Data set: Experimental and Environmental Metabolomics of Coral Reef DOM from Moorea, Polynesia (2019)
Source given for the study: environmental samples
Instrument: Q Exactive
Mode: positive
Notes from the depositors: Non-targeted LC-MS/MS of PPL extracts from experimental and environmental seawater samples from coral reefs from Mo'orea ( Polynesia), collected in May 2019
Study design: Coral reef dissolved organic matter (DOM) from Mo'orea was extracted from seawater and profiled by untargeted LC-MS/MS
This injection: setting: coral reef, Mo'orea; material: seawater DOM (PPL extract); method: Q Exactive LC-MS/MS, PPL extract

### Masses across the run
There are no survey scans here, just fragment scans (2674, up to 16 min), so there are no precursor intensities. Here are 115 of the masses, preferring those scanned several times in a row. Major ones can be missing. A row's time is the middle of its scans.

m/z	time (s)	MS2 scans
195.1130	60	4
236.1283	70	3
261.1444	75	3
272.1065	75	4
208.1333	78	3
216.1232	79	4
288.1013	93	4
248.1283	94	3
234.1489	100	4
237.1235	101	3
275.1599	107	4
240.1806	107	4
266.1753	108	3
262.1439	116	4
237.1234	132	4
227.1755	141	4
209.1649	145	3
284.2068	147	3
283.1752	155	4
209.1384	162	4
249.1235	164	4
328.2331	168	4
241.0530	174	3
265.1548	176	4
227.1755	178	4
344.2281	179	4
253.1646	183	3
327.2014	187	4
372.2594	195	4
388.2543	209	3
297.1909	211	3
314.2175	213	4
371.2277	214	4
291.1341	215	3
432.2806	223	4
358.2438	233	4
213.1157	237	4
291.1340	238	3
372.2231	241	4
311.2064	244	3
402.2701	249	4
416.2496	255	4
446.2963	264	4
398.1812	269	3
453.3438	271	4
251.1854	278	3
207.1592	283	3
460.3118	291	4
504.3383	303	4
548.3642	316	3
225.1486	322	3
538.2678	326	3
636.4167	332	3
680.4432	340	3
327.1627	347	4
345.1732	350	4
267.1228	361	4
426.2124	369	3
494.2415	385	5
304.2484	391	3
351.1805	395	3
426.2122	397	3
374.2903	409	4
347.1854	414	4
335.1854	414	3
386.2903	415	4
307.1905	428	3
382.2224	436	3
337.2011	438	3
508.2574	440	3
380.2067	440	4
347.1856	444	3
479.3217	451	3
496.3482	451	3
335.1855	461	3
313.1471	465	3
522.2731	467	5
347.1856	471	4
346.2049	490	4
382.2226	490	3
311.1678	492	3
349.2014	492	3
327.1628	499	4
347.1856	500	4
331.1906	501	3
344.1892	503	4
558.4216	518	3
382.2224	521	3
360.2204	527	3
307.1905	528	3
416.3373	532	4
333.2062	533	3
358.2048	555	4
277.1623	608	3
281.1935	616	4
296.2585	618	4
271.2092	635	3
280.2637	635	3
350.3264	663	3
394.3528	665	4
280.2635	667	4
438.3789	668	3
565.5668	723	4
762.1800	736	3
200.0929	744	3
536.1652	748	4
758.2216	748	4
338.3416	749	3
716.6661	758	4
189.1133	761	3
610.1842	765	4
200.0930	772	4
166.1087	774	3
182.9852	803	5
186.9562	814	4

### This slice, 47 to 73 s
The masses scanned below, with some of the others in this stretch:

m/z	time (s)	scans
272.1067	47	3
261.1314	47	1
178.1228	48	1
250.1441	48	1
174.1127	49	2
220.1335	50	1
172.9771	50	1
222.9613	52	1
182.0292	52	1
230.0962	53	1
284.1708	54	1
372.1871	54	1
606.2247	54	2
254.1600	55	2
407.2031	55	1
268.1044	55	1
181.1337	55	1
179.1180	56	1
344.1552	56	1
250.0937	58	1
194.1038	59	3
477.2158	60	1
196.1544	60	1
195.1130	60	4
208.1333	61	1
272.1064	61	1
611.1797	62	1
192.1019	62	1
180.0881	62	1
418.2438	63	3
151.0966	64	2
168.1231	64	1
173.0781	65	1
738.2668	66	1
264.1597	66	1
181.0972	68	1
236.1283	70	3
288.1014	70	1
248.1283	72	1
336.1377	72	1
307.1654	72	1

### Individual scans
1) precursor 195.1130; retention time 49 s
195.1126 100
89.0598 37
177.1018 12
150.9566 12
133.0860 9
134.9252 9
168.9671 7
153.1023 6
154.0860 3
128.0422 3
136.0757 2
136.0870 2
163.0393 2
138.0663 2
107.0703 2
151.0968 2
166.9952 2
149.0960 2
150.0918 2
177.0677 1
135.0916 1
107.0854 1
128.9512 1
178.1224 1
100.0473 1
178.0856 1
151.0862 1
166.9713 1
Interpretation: Tentative composition C10H15N2O2+. This ion alone may not settle the call.
Assigned peaks:
- 136.0757 C8H10NO+ (C2H5NO lost)
- 150.0918 C9H12NO+ (CH3NO lost)
- 153.1023 C8H13N2O+ (C2H2O lost)
- 154.0860 C8H12NO2+ (C2H3N lost)
- 177.1018 C10H13N2O+ (H2O lost)
- 195.1126 C10H15N2O2+ precursor

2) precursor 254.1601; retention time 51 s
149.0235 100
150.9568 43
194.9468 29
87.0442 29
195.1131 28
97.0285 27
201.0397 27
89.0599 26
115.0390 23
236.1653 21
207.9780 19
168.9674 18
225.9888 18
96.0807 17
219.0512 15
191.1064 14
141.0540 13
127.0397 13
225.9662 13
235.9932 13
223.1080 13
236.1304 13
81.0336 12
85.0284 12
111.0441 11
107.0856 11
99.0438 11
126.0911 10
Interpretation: The ion is C10H24NO6+. This scan alone may not settle the call.

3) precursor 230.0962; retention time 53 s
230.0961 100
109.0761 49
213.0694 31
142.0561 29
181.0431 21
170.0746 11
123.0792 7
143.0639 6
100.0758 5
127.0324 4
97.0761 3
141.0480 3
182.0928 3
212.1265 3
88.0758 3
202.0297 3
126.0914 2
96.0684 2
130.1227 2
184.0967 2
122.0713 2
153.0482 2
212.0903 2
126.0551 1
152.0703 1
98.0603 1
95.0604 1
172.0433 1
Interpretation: Tentative composition C9H16N3O2S+.
Assigned peaks:
- 88.0758 C4H10NO+
- 97.0761 C5H9N2+
- 100.0758 C5H10NO+
- 109.0761 C6H9N2+
- 123.0792 C6H9N3+•
- 126.0914 C7H12NO+
- 127.0324 C5H7N2S+
- 141.0480 C6H9N2S+ (C3H7NO2 lost)
- 143.0639 C6H11N2S+ (C3H5NO2 lost)
- 170.0746 C7H12N3S+ (C2H4O2 lost)
- 181.0431 C8H9N2OS+
- 182.0928 C8H12N3O2+ (CH4S lost)
- 213.0694 C9H13N2O2S+ (NH3 lost)
- 230.0961 C9H16N3O2S+ precursor

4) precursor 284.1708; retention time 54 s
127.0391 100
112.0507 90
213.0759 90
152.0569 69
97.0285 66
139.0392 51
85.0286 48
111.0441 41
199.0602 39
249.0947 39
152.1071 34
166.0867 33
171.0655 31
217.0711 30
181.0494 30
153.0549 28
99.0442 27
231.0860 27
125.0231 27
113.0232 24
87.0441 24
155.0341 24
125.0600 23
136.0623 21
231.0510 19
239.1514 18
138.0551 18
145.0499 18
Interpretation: Tentative composition C11H26NO7+. This ion alone may not settle the call.
Assigned peaks:
- 85.0286 C4H5O2+
- 87.0441 C4H7O2+
- 97.0285 C5H5O2+
- 99.0442 C5H7O2+
- 111.0441 C6H7O2+
- 113.0232 C5H5O3+
- 125.0231 C6H5O3+
- 125.0600 C7H9O2+
- 127.0391 C6H7O3+
- 138.0551 C7H8NO2+
- 139.0392 C7H7O3+
- 145.0499 C6H9O4+
- 152.1071 C9H14NO+
- 153.0549 C8H9O3+
- 155.0341 C7H7O4+
- 166.0867 C9H12NO2+
- 171.0655 C8H11O4+

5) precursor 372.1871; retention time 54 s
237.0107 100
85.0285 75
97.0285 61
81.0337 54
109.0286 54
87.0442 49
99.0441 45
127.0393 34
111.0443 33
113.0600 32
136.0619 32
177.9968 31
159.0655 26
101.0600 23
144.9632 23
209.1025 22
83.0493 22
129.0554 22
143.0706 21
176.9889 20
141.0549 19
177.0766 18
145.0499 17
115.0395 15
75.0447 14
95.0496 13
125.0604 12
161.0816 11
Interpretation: Likely formula C14H26O10 ([M+NH4]+, ion C14H30NO10+). Likely class: Organooxygen compounds. This scan alone may not settle the call.
Assigned peaks:
- 75.0447 C3H7O2+
- 81.0337 C5H5O+
- 83.0493 C5H7O+
- 85.0285 C4H5O2+
- 87.0442 C4H7O2+
- 95.0496 C6H7O+
- 97.0285 C5H5O2+
- 99.0441 C5H7O2+
- 101.0600 C5H9O2+
- 109.0286 C6H5O2+
- 111.0443 C6H7O2+
- 113.0600 C6H9O2+
- 115.0395 C5H7O3+
- 125.0604 C7H9O2+
- 127.0393 C6H7O3+
- 129.0554 C6H9O3+
- 141.0549 C7H9O3+
- 143.0706 C7H11O3+
- 145.0499 C6H9O4+
- 159.0655 C7H11O4+
- 161.0816 C7H13O4+
- 177.0766 C7H13O5+
- 209.1025 C8H17O6+

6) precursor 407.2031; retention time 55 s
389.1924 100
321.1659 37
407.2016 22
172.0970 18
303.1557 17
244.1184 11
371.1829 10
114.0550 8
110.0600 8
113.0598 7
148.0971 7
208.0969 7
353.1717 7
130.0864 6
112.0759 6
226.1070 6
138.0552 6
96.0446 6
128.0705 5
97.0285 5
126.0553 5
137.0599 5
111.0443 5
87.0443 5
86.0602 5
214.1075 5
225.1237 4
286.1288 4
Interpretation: Tentative formulas, best first: C17H31N2O9+, score 0.78. The first would be C17H30N2O9 as [M+H]+. Assuming C17H31N2O9+: fragment formulas: 389.1924 C17H29N2O8+, 353.1717 C17H25N2O6+, 321.1659 C13H25N2O7+, 303.1557 C13H23N2O6+, 286.1288 C13H20NO6+, 244.1184 C11H18NO5+, 226.1070 C11H16NO4+, 225.1237 C11H17N2O3+, 214.1075 C10H16NO4+, 208.0969 C11H14NO3+, 172.0970 C8H14NO3+, 148.0971 C6H14NO3+, 138.0552 C7H8NO2+, 137.0599 C8H9O2+, 130.0864 C6H12NO2+, 128.0705 C6H10NO2+, 126.0553 C6H8NO2+, 114.0550 C5H8NO2+, 113.0598 C6H9O2+, 112.0759 C6H10NO+, 111.0443 C6H7O2+, 110.0600 C6H8NO+, 97.0285 C5H5O2+, 96.0446 C5H6NO+, 87.0443 C4H7O2+, 86.0602 C4H8NO+. Neutral losses: H2O to 389.1924, 2 H2O to 371.1829.

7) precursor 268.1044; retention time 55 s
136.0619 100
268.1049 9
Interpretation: Likely Adenosine, Nc1ncnc2c1ncn2C1OC(CO)C(O)C1O (C10H13N5O4, [M+H]+).
Assigned peaks:
- 136.0619 C5H6N5+ protonated adenine
- 268.1049 C10H14N5O4+ precursor
Chance of each structure for C10H13N5O4 [M+H]+:
- Adenosine, Nc1ncnc2c1ncn2C1OC(CO)C(O)C1O 81%
- other 19%

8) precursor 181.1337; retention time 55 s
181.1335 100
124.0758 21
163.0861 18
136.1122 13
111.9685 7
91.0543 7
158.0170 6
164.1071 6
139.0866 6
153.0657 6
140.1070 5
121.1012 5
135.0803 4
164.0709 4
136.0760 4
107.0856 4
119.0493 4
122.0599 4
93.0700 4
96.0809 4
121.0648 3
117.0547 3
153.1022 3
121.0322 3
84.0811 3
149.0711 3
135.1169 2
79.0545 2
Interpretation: Tentative composition C10H17N2O+.
Assigned peaks:
- 79.0545 C6H7+
- 84.0811 C5H10N+ (C5H7NO lost)
- 91.0543 C7H7+ (C3H10N2O lost)
- 93.0700 C7H9+ (C3H8N2O lost)
- 96.0809 C6H10N+ (C4H7NO lost)
- 107.0856 C8H11+ (C2H6N2O lost)
- 121.0648 C8H9O+ (C2H8N2 lost)
- 122.0599 C7H8NO+ (C3H9N lost)
- 124.0758 C7H10NO+ (C3H7N lost)
- 135.0803 C9H11O+ (CH6N2 lost)
- 136.0760 C8H10NO+ (C2H7N lost)
- 136.1122 C9H14N+ (CH3NO lost)
- 139.0866 C7H11N2O+ (C3H6 lost)
- 140.1070 C8H14NO+ (C2H3N lost)
- 153.1022 C8H13N2O+ (C2H4 lost)
- 164.1071 C10H14NO+ (NH3 lost)
- 181.1335 C10H17N2O+ precursor

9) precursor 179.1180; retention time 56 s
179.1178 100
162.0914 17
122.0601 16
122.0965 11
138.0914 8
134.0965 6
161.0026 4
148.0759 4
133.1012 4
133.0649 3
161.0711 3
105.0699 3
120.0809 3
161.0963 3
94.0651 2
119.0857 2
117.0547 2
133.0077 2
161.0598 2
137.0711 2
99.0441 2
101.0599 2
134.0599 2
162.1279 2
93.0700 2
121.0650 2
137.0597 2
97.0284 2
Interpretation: The ion is C10H15N2O+.
Assigned peaks:
- 93.0700 C7H9+ (C3H6N2O lost)
- 94.0651 C6H8N+ (C4H7NO lost)
- 105.0699 C8H9+ (C2H6N2O lost)
- 119.0857 C9H11+ (CH4N2O lost)
- 120.0809 C8H10N+ (C2H5NO lost)
- 121.0650 C8H9O+ (C2H6N2 lost)
- 122.0601 C7H8NO+ (C3H7N lost)
- 122.0965 C8H12N+ (C2H3NO lost)
- 133.0649 C9H9O+ (CH6N2 lost)
- 134.0599 C8H8NO+ (C2H7N lost)
- 134.0965 C9H12N+ (CH3NO lost)
- 137.0711 C7H9N2O+ (C3H6 lost)
- 138.0914 C8H12NO+ (C2H3N lost)
- 148.0759 C9H10NO+ (CH5N lost)
- 162.0914 C10H12NO+ (NH3 lost)
- 179.1178 C10H15N2O+ precursor

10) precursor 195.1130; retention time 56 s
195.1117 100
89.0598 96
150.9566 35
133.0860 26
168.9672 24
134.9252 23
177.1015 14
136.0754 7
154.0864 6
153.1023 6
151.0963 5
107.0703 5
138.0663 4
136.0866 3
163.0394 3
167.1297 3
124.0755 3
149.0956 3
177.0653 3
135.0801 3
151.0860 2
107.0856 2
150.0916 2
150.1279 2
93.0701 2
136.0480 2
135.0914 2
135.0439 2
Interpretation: Tentative composition C10H15N2O2+. This ion alone may not settle the call.
Assigned peaks:
- 136.0754 C8H10NO+ (C2H5NO lost)
- 153.1023 C8H13N2O+ (C2H2O lost)
- 154.0864 C8H12NO2+ (C2H3N lost)
- 177.1015 C10H13N2O+ (H2O lost)
- 195.1117 C10H15N2O2+ precursor

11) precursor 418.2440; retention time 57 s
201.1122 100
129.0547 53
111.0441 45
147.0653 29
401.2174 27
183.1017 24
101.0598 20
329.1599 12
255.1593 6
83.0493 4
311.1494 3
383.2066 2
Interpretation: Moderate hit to (AA-BD)2 cylic, O=C1CCCCC(=O)OCCCCOC(=O)CCCCC(=O)OCCCCO1; C20H32O8 as [M+NH4]+. The formula is firmer than the structure.
Assigned peaks:
- 83.0493 C5H7O+
- 101.0598 C5H9O2+
- 111.0441 C6H7O2+
- 129.0547 C6H9O3+
- 147.0653 C6H11O4+
- 183.1017 C10H15O3+
- 201.1122 C10H17O4+
- 255.1593 C14H23O4+
- 401.2174 C20H33O8+ (NH3 lost)

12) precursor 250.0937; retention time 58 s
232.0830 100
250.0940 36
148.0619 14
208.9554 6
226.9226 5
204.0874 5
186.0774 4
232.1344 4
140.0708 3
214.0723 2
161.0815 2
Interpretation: Likely formula C10H11N5O3 ([M+H]+, ion C10H12N5O3+).
Assigned peaks:
- 148.0619 C6H6N5+
- 186.0774 C9H8N5+ (CH2O2 + H2O lost)
- 204.0874 C9H10N5O+ (CH2O2 lost)
- 232.0830 C10H10N5O2+ (H2O lost)
- 250.0940 C10H12N5O3+ precursor
Chance of each structure for C10H11N5O3 [M+H]+:
- O=C(O)C(=CCNc1ncnc2nc[nH]c12)CO (in silico) 8%
- 8,5'-Cyclo-2'-deoxyadenosine, Nc1ncnc2c1nc1n2C2CC(O)C(O2)C1O 6%
- other 86%

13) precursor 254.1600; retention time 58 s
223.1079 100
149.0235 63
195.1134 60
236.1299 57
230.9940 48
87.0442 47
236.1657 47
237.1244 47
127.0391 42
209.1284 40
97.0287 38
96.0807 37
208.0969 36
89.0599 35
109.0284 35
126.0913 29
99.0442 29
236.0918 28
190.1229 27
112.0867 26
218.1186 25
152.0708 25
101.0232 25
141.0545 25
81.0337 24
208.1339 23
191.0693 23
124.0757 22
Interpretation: The ion is C10H24NO6+. This scan alone may not settle the call.

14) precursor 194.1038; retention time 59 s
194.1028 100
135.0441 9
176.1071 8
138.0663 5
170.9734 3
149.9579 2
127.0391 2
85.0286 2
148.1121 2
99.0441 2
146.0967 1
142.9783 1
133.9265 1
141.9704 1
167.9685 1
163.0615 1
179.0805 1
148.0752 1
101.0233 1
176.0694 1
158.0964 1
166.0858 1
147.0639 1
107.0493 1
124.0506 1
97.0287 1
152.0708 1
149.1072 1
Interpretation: Tentative composition C8H12N5O+. The call may need more than this one scan.

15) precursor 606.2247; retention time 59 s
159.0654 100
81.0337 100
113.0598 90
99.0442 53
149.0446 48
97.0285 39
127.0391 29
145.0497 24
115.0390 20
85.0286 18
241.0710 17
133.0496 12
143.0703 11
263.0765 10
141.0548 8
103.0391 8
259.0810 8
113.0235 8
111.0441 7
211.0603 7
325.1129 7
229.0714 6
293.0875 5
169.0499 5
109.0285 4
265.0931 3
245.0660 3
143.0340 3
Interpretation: Likely formula C22H36O18 ([M+NH4]+, ion C22H40NO18+).
Assigned peaks:
- 81.0337 C5H5O+
- 85.0286 C4H5O2+
- 97.0285 C5H5O2+
- 99.0442 C5H7O2+
- 103.0391 C4H7O3+
- 109.0285 C6H5O2+
- 111.0441 C6H7O2+
- 113.0235 C5H5O3+
- 113.0598 C6H9O2+
- 115.0390 C5H7O3+
- 127.0391 C6H7O3+
- 133.0496 C5H9O4+
- 141.0548 C7H9O3+
- 143.0703 C7H11O3+
- 145.0497 C6H9O4+
- 149.0446 C5H9O5+
- 159.0654 C7H11O4+
- 169.0499 C8H9O4+
- 211.0603 C10H11O5+
- 229.0714 C10H13O6+
- 241.0710 C11H13O6+
- 259.0810 C11H15O7+
- 263.0765 C10H15O8+
- 293.0875 C11H17O9+
- 325.1129 C12H21O10+

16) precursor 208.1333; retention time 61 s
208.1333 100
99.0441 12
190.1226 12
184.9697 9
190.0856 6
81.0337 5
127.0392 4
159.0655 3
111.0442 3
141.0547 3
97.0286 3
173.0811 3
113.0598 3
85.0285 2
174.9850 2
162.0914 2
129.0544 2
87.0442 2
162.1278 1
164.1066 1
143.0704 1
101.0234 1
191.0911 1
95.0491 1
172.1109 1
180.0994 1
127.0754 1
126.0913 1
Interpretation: The ion is C12H18NO2+.
Assigned peaks:
- 81.0337 C5H5O+
- 85.0285 C4H5O2+
- 87.0442 C4H7O2+
- 95.0491 C6H7O+
- 97.0286 C5H5O2+
- 99.0441 C5H7O2+
- 111.0442 C6H7O2+ (C6H11N lost)
- 113.0598 C6H9O2+ (C6H9N lost)
- 126.0913 C7H12NO+ (C5H6O lost)
- 127.0754 C7H11O2+ (C5H7N lost)
- 162.0914 C10H12NO+ (C2H6O lost)
- 162.1278 C11H16N+ (CH2O2 lost)
- 164.1066 C10H14NO+ (C2H4O lost)
- 190.1226 C12H16NO+ (H2O lost)
- 208.1333 C12H18NO2+ precursor

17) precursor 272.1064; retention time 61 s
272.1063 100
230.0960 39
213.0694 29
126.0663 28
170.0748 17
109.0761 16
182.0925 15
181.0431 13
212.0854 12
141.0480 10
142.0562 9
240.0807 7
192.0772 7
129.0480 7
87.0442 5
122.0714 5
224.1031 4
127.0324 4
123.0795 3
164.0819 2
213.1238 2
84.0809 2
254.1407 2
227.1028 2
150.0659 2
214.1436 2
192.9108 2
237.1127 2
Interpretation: Likely formula C11H17N3O3S ([M+H]+, ion C11H18N3O3S+). Likely class: Carboxylic acids and derivatives.
Assigned peaks:
- 84.0809 C5H10N+
- 87.0442 C4H7O2+
- 109.0761 C6H9N2+
- 122.0714 C6H8N3+
- 126.0663 C5H8N3O+
- 127.0324 C5H7N2S+
- 129.0480 C5H9N2S+
- 141.0480 C6H9N2S+
- 150.0659 C7H8N3O+
- 164.0819 C8H10N3O+
- 170.0748 C7H12N3S+
- 181.0431 C8H9N2OS+ (C3H9NO2 lost)
- 182.0925 C8H12N3O2+ (C3H6OS lost)
- 192.0772 C9H10N3O2+
- 212.0854 C9H14N3OS+ (C2H4O2 lost)
- 213.0694 C9H13N2O2S+ (C2H5NO lost)
- 213.1238 C10H17N2O3+ (CHNS lost)
- 224.1031 C10H14N3O3+ (CH4S lost)
- 230.0960 C9H16N3O2S+ (C2H2O lost)
- 240.0807 C10H14N3O2S+ (CH4O lost)
- 272.1063 C11H18N3O3S+ precursor
Chance of each structure for C11H17N3O3S [M+H]+:
- COC(=O)C(Cc1c(SC)ncn1C)NC(C)=O (in silico) 11%
- other 89%

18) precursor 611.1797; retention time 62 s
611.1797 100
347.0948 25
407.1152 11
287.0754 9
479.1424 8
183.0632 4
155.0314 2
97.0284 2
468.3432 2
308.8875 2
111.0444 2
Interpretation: Likely formula C22H36O18 ([M+Na]+, ion C22H36NaO18+). Likely class: Organooxygen compounds.
Assigned peaks:
- 97.0284 C5H5O2+
- 111.0444 C6H7O2+
- 155.0314 C5H8NaO4+
- 183.0632 C7H12NaO4+
- 287.0754 C12H15O8+
- 347.0948 C12H20NaO10+
- 407.1152 C14H24NaO12+
- 611.1797 C22H36NaO18+ precursor

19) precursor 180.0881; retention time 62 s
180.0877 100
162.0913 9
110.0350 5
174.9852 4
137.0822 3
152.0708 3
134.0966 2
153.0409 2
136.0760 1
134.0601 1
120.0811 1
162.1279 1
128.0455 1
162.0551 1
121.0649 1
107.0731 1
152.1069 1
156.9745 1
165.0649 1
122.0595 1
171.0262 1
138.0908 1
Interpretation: Likely formula C7H9N5O ([M+H]+, ion C7H10N5O+).

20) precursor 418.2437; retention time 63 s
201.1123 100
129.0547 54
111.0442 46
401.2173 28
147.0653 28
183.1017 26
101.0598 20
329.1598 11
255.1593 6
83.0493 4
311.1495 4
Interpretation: Formula C20H32O8, ion [M+NH4]+. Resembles (AA-BD)2 cylic (O=C1CCCCC(=O)OCCCCOC(=O)CCCCC(=O)OCCCCO1) but not peak for peak; possibly an isomer.
Assigned peaks:
- 83.0493 C5H7O+
- 101.0598 C5H9O2+
- 111.0442 C6H7O2+
- 129.0547 C6H9O3+
- 147.0653 C6H11O4+
- 183.1017 C10H15O3+
- 201.1123 C10H17O4+
- 255.1593 C14H23O4+
- 401.2173 C20H33O8+ (NH3 lost)

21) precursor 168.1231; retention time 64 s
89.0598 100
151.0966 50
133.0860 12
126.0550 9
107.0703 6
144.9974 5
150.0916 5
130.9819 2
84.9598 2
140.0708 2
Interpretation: Likely Triethylene glycol, OCCOCCOCCO (C6H14O4, [M+NH4]+). Likely class: Organooxygen compounds.
Assigned peaks:
- 89.0598 C4H9O2+ (piece *CCOCCO)
- 107.0703 C4H11O3+ (piece *OCCOCCO)
- 133.0860 C6H13O3+ (H2O + NH3 lost)
- 151.0966 C6H15O4+ (NH3 lost)
Chance of each structure for C6H14O4 [M+NH4]+:
- Triethylene glycol, OCCOCCOCCO 81%
- other 19%

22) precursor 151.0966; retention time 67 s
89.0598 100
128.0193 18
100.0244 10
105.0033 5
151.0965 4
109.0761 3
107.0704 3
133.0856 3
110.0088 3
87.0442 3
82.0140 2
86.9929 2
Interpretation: Appears at about the same time as scan 21, and the two masses fit one molecule, C6H14O4, as [M+NH4]+ there and [M+H]+ here. Likely Triethylene glycol, OCCOCCOCCO (C6H14O4, [M+H]+). Likely class: Organooxygen compounds.
Assigned peaks:
- 89.0598 C4H9O2+ (piece *CCOCCO)
- 151.0965 C6H15O4+ precursor
Chance of each structure for C6H14O4 [M+H]+:
- Triethylene glycol, OCCOCCOCCO 80%
- other 20%

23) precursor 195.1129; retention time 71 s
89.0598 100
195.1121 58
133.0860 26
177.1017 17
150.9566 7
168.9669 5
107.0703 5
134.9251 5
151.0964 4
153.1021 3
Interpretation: Likely formula C10H14N2O2 ([M+H]+, ion C10H15N2O2+).
Assigned peaks:
- 177.1017 C10H13N2O+ (H2O lost)
- 195.1121 C10H15N2O2+ precursor
Chance of each structure for C10H14N2O2 [M+H]+:
- O=C1C2CCCN2C(=O)C2CCCN12 11%
- Laccarin, CC(O)=C1C(O)=NC2C1=NCCC2C 4%
- other 85%

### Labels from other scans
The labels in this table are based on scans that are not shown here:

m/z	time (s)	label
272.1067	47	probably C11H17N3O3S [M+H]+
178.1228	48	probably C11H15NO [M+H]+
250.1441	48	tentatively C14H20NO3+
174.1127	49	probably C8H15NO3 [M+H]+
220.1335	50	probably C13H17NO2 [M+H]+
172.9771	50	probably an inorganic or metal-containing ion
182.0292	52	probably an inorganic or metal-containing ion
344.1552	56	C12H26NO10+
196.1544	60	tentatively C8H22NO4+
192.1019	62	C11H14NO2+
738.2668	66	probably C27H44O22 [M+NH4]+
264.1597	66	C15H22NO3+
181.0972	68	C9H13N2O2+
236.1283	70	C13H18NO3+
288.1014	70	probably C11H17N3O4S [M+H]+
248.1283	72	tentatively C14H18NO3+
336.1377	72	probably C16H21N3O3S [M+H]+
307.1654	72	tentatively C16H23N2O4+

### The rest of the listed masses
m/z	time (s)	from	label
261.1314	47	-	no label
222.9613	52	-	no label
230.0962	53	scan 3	tentatively C9H16N3O2S+
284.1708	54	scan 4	tentatively C11H26NO7+
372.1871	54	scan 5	probably C14H26O10 [M+NH4]+
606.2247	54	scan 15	probably C22H36O18 [M+NH4]+
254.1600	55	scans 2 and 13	probably C10H24NO6+
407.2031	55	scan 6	no label
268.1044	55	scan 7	likely Adenosine, C10H13N5O4 [M+H]+
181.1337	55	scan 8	tentatively C10H17N2O+
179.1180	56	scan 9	C10H15N2O+
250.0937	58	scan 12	probably C10H11N5O3 [M+H]+
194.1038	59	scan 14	tentatively C8H12N5O+
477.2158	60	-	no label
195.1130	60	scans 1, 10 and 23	probably C10H14N2O2 [M+H]+
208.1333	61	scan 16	C12H18NO2+
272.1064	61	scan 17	probably C11H17N3O3S [M+H]+
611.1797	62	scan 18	probably C22H36O18 [M+Na]+
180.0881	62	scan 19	probably C7H9N5O [M+H]+
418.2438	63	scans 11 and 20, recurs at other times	tentatively (AA-BD)2 cylic or an isomer, C20H32O8 [M+NH4]+, usually a lab contaminant (perhaps background, or a peak's tail)
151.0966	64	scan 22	likely Triethylene glycol, C6H14O4 [M+H]+, usually a lab contaminant
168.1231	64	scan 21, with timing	probably [M+NH4]+ of the molecule that gives 151.0966 (likely Triethylene glycol), usually a lab contaminant
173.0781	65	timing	probably [M+Na]+ of the molecule that gives 151.0966 (likely Triethylene glycol), usually a lab contaminant

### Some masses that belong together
- At 64 s, 3 masses probably come from one molecule, likely Triethylene glycol (C6H14O4), usually a lab contaminant: 151.0966 [M+H]+, 173.0781 [M+Na]+ and 168.1231 [M+NH4]+.